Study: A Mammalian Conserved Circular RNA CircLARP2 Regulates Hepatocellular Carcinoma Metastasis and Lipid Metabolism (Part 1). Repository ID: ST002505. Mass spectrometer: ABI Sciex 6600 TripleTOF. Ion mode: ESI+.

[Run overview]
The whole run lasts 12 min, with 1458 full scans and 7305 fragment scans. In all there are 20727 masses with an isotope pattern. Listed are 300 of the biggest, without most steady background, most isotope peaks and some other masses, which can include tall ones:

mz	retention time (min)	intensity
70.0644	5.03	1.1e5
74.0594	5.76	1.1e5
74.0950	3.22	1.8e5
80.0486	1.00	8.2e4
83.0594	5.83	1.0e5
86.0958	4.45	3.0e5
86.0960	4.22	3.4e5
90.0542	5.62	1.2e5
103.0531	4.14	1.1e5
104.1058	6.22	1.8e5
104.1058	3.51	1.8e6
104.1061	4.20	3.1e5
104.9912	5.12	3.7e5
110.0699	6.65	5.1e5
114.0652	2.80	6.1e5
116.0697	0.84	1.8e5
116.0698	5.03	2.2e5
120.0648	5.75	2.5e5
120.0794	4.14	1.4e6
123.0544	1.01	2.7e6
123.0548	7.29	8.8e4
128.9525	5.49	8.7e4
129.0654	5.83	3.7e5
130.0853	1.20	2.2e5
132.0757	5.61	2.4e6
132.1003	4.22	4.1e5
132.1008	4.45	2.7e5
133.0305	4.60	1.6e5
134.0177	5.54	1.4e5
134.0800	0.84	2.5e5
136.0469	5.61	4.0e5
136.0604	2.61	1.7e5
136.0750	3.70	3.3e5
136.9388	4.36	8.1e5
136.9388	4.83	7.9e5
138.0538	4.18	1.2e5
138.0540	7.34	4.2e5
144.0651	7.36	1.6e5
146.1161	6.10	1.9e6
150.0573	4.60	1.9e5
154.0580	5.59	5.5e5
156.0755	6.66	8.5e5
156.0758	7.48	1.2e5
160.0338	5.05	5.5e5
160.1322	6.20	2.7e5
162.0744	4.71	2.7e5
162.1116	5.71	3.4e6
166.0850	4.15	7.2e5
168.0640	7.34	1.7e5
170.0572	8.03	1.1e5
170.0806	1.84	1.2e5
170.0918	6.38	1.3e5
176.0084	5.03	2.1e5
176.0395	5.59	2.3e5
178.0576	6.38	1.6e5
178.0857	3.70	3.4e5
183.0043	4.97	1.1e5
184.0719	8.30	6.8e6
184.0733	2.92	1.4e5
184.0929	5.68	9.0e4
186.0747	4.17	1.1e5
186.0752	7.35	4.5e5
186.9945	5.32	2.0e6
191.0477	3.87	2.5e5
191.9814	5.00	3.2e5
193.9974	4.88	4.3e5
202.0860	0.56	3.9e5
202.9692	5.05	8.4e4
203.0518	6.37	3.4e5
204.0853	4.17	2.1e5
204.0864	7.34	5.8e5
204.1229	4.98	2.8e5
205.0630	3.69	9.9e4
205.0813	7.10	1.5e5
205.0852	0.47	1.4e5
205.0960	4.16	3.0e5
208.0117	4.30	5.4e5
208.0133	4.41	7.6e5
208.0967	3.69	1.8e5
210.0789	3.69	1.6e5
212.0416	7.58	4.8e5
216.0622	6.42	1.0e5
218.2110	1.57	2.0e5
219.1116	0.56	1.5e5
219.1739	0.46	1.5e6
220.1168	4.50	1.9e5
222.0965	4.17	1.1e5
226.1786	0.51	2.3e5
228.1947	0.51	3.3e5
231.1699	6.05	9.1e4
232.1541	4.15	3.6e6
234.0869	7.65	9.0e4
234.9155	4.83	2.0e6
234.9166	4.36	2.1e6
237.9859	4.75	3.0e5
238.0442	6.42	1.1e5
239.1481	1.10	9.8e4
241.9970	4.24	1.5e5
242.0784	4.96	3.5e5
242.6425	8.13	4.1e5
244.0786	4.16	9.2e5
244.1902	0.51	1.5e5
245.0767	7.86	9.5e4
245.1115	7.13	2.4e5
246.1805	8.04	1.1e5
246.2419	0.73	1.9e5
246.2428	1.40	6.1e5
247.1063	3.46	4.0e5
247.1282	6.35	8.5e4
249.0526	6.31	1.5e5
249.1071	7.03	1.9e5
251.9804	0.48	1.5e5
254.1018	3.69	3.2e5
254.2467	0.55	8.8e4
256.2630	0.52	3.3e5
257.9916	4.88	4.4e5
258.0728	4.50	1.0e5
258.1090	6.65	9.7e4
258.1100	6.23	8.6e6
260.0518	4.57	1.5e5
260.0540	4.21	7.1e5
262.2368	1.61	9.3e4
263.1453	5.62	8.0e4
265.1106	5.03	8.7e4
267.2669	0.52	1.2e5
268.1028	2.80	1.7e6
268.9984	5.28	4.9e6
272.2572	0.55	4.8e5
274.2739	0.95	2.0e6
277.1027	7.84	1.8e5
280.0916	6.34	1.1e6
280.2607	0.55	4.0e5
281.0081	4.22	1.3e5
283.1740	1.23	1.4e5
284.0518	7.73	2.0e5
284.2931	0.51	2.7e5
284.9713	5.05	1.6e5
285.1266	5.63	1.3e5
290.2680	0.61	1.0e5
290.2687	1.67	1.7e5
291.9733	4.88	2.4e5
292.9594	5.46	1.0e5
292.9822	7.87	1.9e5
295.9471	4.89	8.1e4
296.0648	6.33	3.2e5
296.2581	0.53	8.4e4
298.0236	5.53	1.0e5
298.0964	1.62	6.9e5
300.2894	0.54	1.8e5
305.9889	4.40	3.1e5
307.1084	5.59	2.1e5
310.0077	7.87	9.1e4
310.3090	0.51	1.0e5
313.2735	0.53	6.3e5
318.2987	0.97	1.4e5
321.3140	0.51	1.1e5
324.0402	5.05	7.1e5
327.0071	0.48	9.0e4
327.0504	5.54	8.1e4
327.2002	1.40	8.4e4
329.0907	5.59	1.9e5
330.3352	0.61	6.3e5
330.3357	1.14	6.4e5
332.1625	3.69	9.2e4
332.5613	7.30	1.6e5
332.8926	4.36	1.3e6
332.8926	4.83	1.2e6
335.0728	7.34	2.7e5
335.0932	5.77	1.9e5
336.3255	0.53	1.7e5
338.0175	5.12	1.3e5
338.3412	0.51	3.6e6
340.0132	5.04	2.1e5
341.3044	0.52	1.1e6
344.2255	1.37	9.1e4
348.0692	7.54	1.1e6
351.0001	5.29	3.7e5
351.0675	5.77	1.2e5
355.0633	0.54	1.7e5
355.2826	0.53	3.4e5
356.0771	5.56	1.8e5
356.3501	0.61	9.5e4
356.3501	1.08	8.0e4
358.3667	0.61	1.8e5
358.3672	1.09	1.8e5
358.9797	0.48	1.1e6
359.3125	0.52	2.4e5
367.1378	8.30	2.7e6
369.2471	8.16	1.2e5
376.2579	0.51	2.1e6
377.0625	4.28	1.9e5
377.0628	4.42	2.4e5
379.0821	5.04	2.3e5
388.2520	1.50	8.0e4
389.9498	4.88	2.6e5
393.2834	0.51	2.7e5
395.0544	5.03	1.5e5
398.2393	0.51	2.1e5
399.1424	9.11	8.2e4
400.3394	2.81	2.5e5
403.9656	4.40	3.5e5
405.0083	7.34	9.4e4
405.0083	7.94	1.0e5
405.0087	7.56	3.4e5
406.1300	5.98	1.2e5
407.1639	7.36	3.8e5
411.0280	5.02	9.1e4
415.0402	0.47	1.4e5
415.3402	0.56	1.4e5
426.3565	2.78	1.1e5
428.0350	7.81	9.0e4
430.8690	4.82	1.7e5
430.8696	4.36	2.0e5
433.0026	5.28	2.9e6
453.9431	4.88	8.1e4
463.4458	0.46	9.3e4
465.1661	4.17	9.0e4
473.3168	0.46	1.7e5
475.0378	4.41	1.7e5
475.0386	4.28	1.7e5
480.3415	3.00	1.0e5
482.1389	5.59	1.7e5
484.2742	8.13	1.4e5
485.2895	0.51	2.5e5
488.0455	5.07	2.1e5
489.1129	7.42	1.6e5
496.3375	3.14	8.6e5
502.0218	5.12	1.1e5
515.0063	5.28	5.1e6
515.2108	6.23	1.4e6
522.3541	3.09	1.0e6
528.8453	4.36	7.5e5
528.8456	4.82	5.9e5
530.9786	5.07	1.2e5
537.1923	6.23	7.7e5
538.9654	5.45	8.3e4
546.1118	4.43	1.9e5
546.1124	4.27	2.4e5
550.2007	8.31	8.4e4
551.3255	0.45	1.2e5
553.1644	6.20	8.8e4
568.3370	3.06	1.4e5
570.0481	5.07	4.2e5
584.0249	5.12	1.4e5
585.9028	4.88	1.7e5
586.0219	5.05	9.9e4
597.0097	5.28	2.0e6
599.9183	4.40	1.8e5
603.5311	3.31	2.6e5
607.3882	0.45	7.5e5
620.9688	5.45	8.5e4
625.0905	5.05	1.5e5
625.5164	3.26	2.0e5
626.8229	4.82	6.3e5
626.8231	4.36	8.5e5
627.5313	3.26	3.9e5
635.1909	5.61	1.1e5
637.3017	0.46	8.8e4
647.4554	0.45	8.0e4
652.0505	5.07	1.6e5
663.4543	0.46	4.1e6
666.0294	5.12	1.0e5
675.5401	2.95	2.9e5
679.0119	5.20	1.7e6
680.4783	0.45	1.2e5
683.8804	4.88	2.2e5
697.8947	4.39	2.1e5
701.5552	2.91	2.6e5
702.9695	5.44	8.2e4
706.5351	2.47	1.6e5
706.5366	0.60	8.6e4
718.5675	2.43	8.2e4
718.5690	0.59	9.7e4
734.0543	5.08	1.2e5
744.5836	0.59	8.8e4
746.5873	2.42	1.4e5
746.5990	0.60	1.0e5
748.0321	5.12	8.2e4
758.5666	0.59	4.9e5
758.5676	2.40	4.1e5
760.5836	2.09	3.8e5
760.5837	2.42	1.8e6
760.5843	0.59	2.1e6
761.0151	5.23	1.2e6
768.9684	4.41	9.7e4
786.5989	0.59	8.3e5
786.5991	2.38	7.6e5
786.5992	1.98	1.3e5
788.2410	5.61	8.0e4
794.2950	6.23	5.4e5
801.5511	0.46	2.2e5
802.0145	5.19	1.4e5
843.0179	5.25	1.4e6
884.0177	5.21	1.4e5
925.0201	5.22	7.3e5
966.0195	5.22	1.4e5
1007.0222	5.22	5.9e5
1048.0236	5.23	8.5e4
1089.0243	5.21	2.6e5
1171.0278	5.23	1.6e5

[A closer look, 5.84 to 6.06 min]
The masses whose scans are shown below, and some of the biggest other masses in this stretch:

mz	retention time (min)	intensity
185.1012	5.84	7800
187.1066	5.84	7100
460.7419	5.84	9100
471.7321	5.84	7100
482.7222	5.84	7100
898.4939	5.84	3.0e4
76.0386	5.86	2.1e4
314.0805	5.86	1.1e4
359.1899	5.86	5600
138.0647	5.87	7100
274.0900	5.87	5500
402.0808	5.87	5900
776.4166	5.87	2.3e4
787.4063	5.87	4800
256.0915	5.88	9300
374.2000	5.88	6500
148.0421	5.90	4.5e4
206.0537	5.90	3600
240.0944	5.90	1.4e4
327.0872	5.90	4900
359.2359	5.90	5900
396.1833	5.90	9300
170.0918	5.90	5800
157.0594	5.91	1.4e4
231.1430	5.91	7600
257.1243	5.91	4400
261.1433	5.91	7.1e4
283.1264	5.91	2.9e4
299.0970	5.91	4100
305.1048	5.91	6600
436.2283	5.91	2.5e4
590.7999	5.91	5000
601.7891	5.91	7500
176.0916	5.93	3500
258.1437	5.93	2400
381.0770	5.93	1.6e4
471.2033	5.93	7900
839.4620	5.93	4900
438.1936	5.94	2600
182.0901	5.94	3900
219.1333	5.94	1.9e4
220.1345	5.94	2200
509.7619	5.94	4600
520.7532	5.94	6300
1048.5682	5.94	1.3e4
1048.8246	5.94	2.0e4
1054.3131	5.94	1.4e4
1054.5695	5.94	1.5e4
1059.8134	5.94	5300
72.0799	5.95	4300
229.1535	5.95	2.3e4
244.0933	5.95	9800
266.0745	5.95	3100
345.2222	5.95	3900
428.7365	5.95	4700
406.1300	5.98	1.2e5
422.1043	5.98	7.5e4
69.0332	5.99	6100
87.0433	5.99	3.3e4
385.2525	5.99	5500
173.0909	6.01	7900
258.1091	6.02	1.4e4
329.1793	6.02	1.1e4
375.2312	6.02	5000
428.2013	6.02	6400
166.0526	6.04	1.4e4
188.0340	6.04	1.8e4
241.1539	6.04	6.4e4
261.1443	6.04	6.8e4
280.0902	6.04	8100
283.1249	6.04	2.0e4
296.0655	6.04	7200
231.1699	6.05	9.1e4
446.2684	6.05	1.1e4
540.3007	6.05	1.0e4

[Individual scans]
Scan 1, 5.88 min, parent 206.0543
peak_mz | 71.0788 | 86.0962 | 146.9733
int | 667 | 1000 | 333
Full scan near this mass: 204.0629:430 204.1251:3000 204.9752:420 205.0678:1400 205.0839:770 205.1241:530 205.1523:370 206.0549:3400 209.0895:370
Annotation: Composition C5H14NNaO4P+; not identified further. Another ion of the same compound would help confirm this.
Peak formulas, by exact mass:
86.0962 C5H12N+

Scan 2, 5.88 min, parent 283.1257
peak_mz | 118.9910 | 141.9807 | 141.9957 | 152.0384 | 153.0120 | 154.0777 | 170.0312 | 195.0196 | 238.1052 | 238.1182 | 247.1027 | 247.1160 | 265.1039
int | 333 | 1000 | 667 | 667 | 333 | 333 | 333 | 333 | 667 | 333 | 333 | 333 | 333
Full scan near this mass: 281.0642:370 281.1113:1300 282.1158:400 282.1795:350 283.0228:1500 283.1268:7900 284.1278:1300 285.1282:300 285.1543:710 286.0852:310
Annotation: Composition C11H20N2NaO5+; not identified further. Another ion of the same compound would help confirm this. Much of the strong signal is not assigned to this ion.

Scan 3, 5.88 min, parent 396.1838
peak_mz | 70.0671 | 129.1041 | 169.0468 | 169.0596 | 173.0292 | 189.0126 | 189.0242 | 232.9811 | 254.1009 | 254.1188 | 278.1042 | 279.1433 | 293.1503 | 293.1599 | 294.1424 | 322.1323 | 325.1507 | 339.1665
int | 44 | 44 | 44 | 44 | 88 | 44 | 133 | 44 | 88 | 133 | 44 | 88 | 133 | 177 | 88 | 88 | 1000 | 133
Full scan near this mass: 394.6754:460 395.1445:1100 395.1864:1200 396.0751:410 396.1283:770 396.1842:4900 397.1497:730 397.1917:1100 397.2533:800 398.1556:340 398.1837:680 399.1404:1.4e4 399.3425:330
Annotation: Ion formula probably C16H26N7O3S+. Another ion of the same compound would help confirm this.

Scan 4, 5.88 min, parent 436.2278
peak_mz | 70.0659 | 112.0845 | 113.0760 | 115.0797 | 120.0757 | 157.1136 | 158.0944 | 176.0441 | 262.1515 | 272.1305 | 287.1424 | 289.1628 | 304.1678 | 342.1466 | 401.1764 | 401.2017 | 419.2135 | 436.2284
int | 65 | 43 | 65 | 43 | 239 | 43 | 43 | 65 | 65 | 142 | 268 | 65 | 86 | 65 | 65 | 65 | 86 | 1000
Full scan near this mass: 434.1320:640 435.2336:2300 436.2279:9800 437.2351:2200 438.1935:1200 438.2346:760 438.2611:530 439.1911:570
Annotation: Fragments with one fitting formula: 70.0659 C4H8N+. Commonly read as 70.0659 (proline immonium), though other structures fit. No confident formula. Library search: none.

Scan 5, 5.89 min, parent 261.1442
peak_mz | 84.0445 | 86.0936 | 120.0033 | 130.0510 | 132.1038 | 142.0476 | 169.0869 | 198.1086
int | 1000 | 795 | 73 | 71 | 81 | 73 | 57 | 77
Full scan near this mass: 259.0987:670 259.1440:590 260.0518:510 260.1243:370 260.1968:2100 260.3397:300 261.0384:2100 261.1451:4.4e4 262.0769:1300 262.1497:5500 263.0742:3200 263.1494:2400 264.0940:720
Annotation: Tentatively gamma-Glutamylleucine, CC(C)CC(NC(=O)CCC(N)C(=O)O)C(=O)O or a related isomer (C11H20N2O5, [M+H]+). Likely class: Carboxylic acids and derivatives. A better scan would help confirm this.
Peak formulas, by exact mass:
84.0445 C4H6NO+
130.0510 C5H8NO3+
169.0869 C9H13O3+

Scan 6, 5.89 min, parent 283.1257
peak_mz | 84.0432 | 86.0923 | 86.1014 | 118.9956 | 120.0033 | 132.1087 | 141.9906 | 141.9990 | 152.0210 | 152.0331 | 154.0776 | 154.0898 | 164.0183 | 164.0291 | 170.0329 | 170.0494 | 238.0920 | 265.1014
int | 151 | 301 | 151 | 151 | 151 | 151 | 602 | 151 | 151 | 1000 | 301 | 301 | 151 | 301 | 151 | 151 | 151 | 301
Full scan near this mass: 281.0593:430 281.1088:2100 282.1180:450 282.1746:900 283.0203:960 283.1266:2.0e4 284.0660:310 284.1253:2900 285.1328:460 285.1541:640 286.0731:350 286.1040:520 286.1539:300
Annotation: Appears at about the same time as scan 5, and together they fit one molecule, C11H20N2O5, as [M+H]+ there and [M+Na]+ here. Likely gamma-Glutamylleucine, CC(C)CC(NC(=O)CCC(N)C(=O)O)C(=O)O or a close isomer (C11H20N2O5, [M+Na]+). Likely class: Carboxylic acids and derivatives. Another ion of the same compound would help confirm this.
Peak formulas, by exact mass:
152.0331 C7H6NO3+

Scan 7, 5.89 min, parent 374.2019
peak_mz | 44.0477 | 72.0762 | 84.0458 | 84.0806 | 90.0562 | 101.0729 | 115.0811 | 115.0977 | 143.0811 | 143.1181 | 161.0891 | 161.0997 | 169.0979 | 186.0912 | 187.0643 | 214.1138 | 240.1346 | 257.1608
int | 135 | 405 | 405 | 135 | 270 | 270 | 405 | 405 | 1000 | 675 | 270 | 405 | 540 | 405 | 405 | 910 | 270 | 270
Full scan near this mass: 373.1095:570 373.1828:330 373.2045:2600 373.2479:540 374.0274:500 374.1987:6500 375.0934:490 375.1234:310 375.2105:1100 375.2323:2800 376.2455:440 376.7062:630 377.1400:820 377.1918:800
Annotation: Tentatively CC(N)C(=O)NC(C)C(=O)NC(C)C(=O)NC(C)C(=O)NC(C)C(=O)O or a related isomer (C15H27N5O6, [M+H]+). A better scan would help confirm this.
Peak formulas, by exact mass:
84.0806 C5H10N+
90.0562 C3H8NO2+
115.0977 C4H11N4+
143.0811 C6H11N2O2+
143.1181 C7H15N2O+
169.0979 C8H13N2O2+
186.0912 C12H12NO+
240.1346 C11H18N3O3+
257.1608 C11H21N4O3+

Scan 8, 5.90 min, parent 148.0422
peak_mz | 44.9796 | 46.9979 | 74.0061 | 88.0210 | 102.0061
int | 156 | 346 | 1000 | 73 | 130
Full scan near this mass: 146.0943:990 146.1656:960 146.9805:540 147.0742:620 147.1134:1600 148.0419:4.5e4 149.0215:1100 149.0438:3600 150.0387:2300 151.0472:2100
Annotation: Likely formula C5H9NO2S ([M+H]+, ion C5H10NO2S+). Likely class: Carboxylic acids and derivatives.
Peak formulas, by exact mass:
44.9796 CHS+
74.0061 C2H4NS+
88.0210 C3H6NS+

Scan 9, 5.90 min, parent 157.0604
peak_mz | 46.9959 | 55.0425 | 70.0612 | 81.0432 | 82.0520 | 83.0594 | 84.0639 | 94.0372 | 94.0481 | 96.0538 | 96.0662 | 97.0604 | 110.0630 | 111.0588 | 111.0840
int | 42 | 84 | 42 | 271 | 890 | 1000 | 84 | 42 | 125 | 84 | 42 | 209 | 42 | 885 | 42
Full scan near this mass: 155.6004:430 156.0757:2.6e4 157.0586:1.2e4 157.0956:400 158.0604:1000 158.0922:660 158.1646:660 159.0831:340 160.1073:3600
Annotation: Ion formula probably C6H9N2O3+. This spectrum alone may not be enough to confirm it.
Ranked candidates for C6H8N2O3 [M+H]+:
O=C(O)C(O)Cc1c[nH]cn1, p=43%
other, p=57%
Peak formulas, by exact mass:
81.0432 C4H5N2+
83.0594 C4H7N2+

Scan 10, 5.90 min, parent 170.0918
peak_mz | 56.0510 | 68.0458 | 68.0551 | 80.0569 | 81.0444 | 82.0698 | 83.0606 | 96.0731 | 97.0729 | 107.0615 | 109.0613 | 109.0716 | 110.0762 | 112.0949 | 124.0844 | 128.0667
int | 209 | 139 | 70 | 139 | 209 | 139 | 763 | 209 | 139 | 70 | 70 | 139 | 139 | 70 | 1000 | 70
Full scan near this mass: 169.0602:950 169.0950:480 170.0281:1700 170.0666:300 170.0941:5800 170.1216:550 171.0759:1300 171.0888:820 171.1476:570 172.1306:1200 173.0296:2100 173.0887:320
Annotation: Composition C7H12N3O2+; not identified further. Another ion of the same compound would help confirm this.

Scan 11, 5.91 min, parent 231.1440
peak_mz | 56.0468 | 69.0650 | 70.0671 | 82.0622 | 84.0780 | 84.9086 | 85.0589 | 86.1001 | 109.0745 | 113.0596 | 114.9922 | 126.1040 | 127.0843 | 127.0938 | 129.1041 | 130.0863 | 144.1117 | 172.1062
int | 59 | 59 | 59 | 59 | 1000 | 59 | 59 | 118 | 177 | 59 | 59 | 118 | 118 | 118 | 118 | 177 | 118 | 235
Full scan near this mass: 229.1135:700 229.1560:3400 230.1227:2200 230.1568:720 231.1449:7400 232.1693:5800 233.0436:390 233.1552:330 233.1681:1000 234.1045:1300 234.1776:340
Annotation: Ion formula probably C9H19N4O3+. This spectrum alone may not be enough to confirm it.

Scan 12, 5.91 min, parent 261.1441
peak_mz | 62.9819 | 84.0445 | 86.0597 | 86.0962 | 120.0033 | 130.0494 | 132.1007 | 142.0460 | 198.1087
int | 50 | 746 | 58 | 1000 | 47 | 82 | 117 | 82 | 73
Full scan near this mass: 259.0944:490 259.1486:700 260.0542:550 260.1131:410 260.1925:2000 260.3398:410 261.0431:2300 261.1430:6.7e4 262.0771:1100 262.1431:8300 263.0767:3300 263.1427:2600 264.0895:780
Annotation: Appears at about the same time as scan 6, and together they fit one molecule, C11H20N2O5, as [M+Na]+ there and [M+H]+ here. C11H20N2O5, [M+H]+: gamma-Glutamylleucine or an isomer (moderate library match). CC(C)CC(NC(=O)CCC(N)C(=O)O)C(=O)O. Belongs to Carboxylic acids and derivatives.
Peak formulas, by exact mass:
84.0445 C4H6NO+
86.0962 C5H12N+
130.0494 C5H8NO3+
132.1007 C6H14NO2+

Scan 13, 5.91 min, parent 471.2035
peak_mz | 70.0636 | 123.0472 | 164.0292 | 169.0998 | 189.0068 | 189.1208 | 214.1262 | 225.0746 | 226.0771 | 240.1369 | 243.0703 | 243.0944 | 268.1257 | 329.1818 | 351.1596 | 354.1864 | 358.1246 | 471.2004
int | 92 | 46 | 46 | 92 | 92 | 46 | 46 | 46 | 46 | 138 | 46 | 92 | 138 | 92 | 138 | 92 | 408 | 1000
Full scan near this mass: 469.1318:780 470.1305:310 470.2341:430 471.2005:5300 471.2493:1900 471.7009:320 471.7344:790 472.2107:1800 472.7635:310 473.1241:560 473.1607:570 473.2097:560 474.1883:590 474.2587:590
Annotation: Mass differences fit C8H13NO5 to 268.1257. Fragments with one fitting formula: 70.0636 C4H8N+. Commonly read as 70.0636 (proline immonium), though other structures fit. Formula candidates: C24H31N4O4S+, score 0.22. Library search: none.

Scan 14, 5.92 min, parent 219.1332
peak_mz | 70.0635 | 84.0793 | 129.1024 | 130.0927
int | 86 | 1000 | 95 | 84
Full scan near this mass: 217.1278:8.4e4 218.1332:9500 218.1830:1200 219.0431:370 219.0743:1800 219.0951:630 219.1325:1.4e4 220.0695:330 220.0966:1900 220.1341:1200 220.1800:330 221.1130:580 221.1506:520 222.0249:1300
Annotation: Ion formula probably C9H19N2O4+. This spectrum alone may not be enough to confirm it.
Peak formulas, by exact mass:
70.0635 C4H8N+
84.0793 C5H10N+
129.1024 C6H13N2O+

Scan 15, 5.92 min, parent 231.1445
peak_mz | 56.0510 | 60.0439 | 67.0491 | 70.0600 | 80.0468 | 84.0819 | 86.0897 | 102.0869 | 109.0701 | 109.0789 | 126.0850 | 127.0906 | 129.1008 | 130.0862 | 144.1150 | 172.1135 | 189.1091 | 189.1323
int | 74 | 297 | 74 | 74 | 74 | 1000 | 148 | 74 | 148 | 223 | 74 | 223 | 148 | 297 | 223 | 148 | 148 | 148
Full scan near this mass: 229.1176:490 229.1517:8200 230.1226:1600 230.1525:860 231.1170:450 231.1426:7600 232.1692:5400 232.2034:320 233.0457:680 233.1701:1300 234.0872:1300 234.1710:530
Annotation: Ion formula probably C9H19N4O3+. This spectrum alone may not be enough to confirm it.
Ranked candidates for C9H18N4O3 [M+H]+:
2-acetamido-6-(diaminomethylideneamino)hexanoic acid, CC(=O)NC(CCCCN=C(N)N)C(=O)O, p=33%
other, p=67%
Peak formulas, by exact mass:
60.0439 C2H6NO+
84.0819 C5H10N+
129.1008 C6H13N2O+
130.0862 C6H12NO2+

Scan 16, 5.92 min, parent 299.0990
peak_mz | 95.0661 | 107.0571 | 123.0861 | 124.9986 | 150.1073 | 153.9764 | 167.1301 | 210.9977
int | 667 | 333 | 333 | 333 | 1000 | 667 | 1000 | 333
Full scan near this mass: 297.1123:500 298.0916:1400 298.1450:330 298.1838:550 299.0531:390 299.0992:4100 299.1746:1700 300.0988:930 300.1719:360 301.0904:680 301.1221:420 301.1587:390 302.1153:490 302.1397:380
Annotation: Comes out with scan 5, and together they fit one molecule, C11H20N2O5, as [M+H]+ there and [M+K]+ here. So this ion is probably C11H20KN2O5+.

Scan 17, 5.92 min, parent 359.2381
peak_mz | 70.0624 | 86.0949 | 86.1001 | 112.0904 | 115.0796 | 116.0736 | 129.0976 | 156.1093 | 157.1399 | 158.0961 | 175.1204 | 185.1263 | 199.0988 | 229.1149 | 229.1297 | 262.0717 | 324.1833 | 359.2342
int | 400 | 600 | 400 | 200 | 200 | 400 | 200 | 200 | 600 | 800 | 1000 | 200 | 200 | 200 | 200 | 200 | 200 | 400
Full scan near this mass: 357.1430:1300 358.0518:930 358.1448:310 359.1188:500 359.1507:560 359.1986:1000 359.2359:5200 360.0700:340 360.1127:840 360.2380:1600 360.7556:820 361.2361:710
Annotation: Ion formula probably C15H31N6O4+.
Ranked candidates for C15H30N6O4 [M+H]+:
alanylisoleucylarginine, CCC(C)C(NC(=O)C(C)N)C(=O)NC(CCCN=C(N)N)C(=O)O, p=21%
alanylleucylarginine, CC(C)CC(NC(=O)C(C)N)C(=O)NC(CCCN=C(N)N)C(=O)O, p=18%
leucylalanylarginine, CC(C)CC(N)C(=O)NC(C)C(=O)NC(CCCN=C(N)N)C(=O)O, p=10%
other, p=51%
Peak formulas, by exact mass:
86.0949 C5H12N+
158.0961 C11H12N+
229.1297 C9H17N4O3+

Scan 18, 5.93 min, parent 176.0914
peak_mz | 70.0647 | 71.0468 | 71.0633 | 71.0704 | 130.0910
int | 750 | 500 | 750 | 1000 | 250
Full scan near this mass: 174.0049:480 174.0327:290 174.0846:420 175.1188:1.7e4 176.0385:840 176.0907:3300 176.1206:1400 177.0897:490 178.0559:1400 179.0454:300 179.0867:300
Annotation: Composition C7H14NO4+; not identified further.

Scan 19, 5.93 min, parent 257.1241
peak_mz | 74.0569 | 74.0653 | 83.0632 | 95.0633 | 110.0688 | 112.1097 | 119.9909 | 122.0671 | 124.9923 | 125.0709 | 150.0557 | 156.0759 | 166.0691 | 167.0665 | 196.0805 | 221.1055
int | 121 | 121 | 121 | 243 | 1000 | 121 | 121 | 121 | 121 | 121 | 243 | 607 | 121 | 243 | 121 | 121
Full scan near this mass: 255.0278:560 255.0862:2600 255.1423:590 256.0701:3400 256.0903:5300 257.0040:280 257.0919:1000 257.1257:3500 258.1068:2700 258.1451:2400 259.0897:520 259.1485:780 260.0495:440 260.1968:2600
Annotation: Ion formula probably C10H17N4O4+. Another ion of the same compound would help confirm this.

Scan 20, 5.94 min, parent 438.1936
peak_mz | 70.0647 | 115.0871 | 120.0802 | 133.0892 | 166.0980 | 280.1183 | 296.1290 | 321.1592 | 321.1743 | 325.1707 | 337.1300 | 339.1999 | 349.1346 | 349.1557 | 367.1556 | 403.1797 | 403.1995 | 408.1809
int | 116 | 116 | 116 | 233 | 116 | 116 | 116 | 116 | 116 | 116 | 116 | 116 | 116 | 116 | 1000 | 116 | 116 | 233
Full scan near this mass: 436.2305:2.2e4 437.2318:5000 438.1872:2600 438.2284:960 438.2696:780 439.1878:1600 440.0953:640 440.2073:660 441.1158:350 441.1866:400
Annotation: Mass differences fit CH2O to 408.1809. Fragments with one fitting formula: 115.0871 C5H11N2O+, 70.0647 C4H8N+. No confident formula. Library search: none.

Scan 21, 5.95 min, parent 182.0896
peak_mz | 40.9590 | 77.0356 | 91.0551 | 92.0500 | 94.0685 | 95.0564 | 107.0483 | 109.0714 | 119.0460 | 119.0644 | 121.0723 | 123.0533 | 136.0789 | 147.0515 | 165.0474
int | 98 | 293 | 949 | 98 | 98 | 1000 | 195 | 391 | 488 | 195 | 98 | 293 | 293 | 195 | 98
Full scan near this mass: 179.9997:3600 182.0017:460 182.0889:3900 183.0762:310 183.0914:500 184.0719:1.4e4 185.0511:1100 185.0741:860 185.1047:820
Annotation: Mass differences fit H2O + NH3 to 147.0515. No confident formula. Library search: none.

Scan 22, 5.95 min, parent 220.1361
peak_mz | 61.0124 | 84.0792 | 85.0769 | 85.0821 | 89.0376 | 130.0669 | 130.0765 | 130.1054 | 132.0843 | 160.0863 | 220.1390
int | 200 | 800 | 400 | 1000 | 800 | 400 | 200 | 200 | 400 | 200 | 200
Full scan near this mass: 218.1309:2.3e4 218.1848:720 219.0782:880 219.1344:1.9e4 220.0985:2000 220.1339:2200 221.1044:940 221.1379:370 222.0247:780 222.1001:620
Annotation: Composition C9H19N2O4+; not identified further. What was isolated is the M+1 isotope of that ion. The spectrum may be mixed.

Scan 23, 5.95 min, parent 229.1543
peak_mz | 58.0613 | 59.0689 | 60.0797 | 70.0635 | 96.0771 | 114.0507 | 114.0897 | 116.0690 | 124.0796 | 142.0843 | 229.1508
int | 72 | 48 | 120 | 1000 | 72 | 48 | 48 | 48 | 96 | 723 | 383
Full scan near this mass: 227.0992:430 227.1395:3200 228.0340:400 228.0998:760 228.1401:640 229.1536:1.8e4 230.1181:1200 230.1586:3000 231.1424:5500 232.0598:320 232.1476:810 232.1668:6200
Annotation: Composition C11H21N2O3+; not identified further. A better scan would help confirm this.

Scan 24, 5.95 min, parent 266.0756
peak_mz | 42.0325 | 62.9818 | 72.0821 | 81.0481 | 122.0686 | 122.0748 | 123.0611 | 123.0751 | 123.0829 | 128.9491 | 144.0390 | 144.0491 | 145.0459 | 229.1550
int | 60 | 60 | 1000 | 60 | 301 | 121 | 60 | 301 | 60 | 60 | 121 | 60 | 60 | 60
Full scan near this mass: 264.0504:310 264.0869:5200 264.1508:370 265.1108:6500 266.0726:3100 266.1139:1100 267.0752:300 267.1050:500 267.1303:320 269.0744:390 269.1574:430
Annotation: Ion formula probably C7H18NNaO6P+. Another ion of the same compound would help confirm this.

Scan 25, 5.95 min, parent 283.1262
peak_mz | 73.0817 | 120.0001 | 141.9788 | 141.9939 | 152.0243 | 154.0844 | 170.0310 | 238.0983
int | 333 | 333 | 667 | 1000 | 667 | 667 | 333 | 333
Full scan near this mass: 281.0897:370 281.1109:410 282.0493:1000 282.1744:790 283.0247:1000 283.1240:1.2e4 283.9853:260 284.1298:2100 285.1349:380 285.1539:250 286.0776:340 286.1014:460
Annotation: Comes out with scan 5, and together they fit one molecule, C11H20N2O5, as [M+H]+ there and [M+Na]+ here. So this ion is probably C11H20N2NaO5+.

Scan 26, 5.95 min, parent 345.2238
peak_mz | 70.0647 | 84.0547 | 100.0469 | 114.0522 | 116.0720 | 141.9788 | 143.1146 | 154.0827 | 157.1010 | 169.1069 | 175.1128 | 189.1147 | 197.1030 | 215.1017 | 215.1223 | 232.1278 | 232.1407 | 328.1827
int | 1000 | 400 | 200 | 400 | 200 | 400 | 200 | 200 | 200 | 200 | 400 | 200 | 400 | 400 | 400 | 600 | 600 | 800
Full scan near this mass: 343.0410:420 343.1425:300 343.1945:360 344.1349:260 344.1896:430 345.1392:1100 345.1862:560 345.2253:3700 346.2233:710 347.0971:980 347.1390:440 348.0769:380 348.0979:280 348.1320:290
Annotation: Fragments with one fitting formula: 157.1010 C12H13+, 70.0647 C4H8N+. Commonly read as 70.0647 (proline immonium), though other structures fit. No confident formula. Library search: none.

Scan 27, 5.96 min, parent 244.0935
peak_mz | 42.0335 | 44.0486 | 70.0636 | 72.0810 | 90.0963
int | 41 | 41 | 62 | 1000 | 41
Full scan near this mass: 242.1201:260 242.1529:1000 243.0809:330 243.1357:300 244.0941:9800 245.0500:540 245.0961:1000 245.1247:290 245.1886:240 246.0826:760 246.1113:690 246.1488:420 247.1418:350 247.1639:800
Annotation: Tentatively CN(C)CCOP(=O)(O)OCC(O)CO (C7H18NO6P, [M+H]+). Likely class: Organic phosphoric acids and derivatives.
Ranked candidates for C7H18NO6P [M+H]+:
CN(C)CCOP(=O)(O)OCC(O)CO, p=52%
other, p=48%
Peak formulas, by exact mass:
42.0335 C2H4N+
44.0486 C2H6N+
70.0636 C4H8N+
72.0810 C4H10N+

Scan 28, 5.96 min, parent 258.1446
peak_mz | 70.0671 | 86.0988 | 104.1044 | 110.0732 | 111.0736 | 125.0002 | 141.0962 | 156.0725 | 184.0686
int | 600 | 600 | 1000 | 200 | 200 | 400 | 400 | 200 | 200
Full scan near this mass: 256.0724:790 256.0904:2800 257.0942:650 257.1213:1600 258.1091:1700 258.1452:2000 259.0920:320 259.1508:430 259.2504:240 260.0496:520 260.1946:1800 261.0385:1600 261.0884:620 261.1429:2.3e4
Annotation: Ion formula probably C11H20N3O4+. This spectrum alone may not be enough to confirm it. Much of the strong signal is not assigned to this ion. The spectrum may be mixed.

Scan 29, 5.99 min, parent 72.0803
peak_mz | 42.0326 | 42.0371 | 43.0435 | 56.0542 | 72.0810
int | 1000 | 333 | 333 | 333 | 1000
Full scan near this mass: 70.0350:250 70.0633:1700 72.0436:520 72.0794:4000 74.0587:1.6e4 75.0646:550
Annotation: Composition C4H10N+; not identified further. May be an in-source fragment.
Peak formulas, by exact mass:
42.0326 C2H4N+
72.0810 C4H10N+ (precursor)

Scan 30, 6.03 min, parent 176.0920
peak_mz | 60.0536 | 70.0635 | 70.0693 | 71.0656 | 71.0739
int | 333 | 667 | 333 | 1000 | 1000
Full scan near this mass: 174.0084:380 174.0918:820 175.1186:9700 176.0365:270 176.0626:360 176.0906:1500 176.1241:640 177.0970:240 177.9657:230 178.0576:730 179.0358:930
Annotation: Ion formula probably C7H14NO4+. A better scan would help confirm this.

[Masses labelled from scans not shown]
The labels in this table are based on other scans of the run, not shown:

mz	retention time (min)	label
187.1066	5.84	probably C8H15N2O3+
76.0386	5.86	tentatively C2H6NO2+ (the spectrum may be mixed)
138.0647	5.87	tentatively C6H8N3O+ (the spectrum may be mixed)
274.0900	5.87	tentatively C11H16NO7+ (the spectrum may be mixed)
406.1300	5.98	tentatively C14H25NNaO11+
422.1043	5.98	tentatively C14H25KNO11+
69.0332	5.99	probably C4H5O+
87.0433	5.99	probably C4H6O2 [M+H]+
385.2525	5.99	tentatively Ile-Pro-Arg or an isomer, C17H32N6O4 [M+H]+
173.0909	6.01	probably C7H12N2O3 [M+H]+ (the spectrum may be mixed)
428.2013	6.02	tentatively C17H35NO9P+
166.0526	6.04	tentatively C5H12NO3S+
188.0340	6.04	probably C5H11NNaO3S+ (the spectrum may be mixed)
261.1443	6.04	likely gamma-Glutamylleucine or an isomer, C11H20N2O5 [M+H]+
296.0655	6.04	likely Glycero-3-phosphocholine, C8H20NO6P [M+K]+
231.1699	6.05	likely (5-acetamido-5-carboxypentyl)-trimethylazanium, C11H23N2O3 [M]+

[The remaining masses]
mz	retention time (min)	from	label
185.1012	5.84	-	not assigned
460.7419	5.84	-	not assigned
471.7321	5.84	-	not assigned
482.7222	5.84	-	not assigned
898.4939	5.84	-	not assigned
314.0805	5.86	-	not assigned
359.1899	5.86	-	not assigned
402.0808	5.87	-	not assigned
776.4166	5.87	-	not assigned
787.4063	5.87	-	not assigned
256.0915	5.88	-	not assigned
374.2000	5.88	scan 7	tentatively CC(N)C(=O)NC(C)C(=O)NC(C)C(=O)NC(C)C(=O)NC(C)C(=O)O or an isomer, C15H27N5O6 [M+H]+
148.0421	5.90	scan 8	probably C5H9NO2S [M+H]+
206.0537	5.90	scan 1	probably C5H14NNaO4P+
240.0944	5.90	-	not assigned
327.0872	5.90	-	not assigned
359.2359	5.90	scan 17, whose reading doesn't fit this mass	not assigned
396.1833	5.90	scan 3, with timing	tentatively C16H26N7O3S+, though it may just be [M+Na]+ of the molecule that gives 374.2000 (C15H27N5O6)
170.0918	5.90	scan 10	probably C7H12N3O2+
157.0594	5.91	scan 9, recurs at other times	tentatively C6H9N2O3+ (perhaps background, or a peak's tail)
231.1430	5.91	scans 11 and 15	tentatively C9H19N4O3+
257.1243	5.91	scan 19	tentatively C10H17N4O4+
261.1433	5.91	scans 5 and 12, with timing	probably [M+H]+ of the molecule that gives 283.1264 (likely gamma-Glutamylleucine or an isomer)
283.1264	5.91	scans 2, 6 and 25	likely gamma-Glutamylleucine or an isomer, C11H20N2O5 [M+Na]+
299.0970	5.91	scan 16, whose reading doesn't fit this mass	not assigned
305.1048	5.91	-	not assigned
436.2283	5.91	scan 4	not assigned
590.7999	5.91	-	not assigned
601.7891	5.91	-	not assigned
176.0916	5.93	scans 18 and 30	probably C7H14NO4+
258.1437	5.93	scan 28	tentatively C11H20N3O4+ (the spectrum may be mixed)
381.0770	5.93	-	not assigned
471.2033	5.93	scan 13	not assigned
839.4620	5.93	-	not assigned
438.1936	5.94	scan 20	not assigned
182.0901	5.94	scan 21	not assigned
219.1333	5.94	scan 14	tentatively C9H19N2O4+
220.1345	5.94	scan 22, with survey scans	probably an isotope peak of 217.1289
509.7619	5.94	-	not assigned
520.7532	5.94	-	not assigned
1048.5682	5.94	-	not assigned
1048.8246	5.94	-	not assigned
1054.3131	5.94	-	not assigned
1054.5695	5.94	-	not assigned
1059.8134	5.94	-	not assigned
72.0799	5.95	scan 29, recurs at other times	probably C4H10N+ (perhaps background, or a peak's tail)
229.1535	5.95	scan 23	probably C11H21N2O3+
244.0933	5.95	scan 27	tentatively CN(C)CCOP(=O)(O)OCC(O)CO, C7H18NO6P [M+H]+
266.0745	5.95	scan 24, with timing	probably [M+Na]+ of the molecule that gives 244.0933 (tentatively CN(C)CCOP(=O)(O)OCC(O)CO)
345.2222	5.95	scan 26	not assigned
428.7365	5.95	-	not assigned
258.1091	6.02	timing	probably [M+H]+ of the molecule that gives 296.0655 (likely Glycero-3-phosphocholine)
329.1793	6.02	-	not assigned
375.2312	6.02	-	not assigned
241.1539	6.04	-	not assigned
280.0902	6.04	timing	probably [M+Na]+ of the molecule that gives 296.0655 (likely Glycero-3-phosphocholine)
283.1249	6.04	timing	probably [M+Na]+ of the molecule that gives 261.1443 (likely gamma-Glutamylleucine or an isomer)
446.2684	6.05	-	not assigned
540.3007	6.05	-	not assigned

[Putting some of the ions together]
- At 5.91 min, 2 masses probably come from one molecule, likely gamma-Glutamylleucine or an isomer (C11H20N2O5): 283.1264 [M+Na]+ and 261.1433 [M+H]+.
- At 5.95 min, 2 masses probably come from one molecule, tentatively CN(C)CCOP(=O)(O)OCC(O)CO (C7H18NO6P): 244.0933 [M+H]+ and 266.0745 [M+Na]+.
- At 6.04 min, 2 masses probably come from one molecule, likely gamma-Glutamylleucine or an isomer (C11H20N2O5): 261.1443 [M+H]+ and 283.1249 [M+Na]+.
- At 6.04 min, 3 masses probably come from one molecule, likely Glycero-3-phosphocholine (C8H20NO6P): 296.0655 [M+K]+, 258.1091 [M+H]+ and 280.0902 [M+Na]+.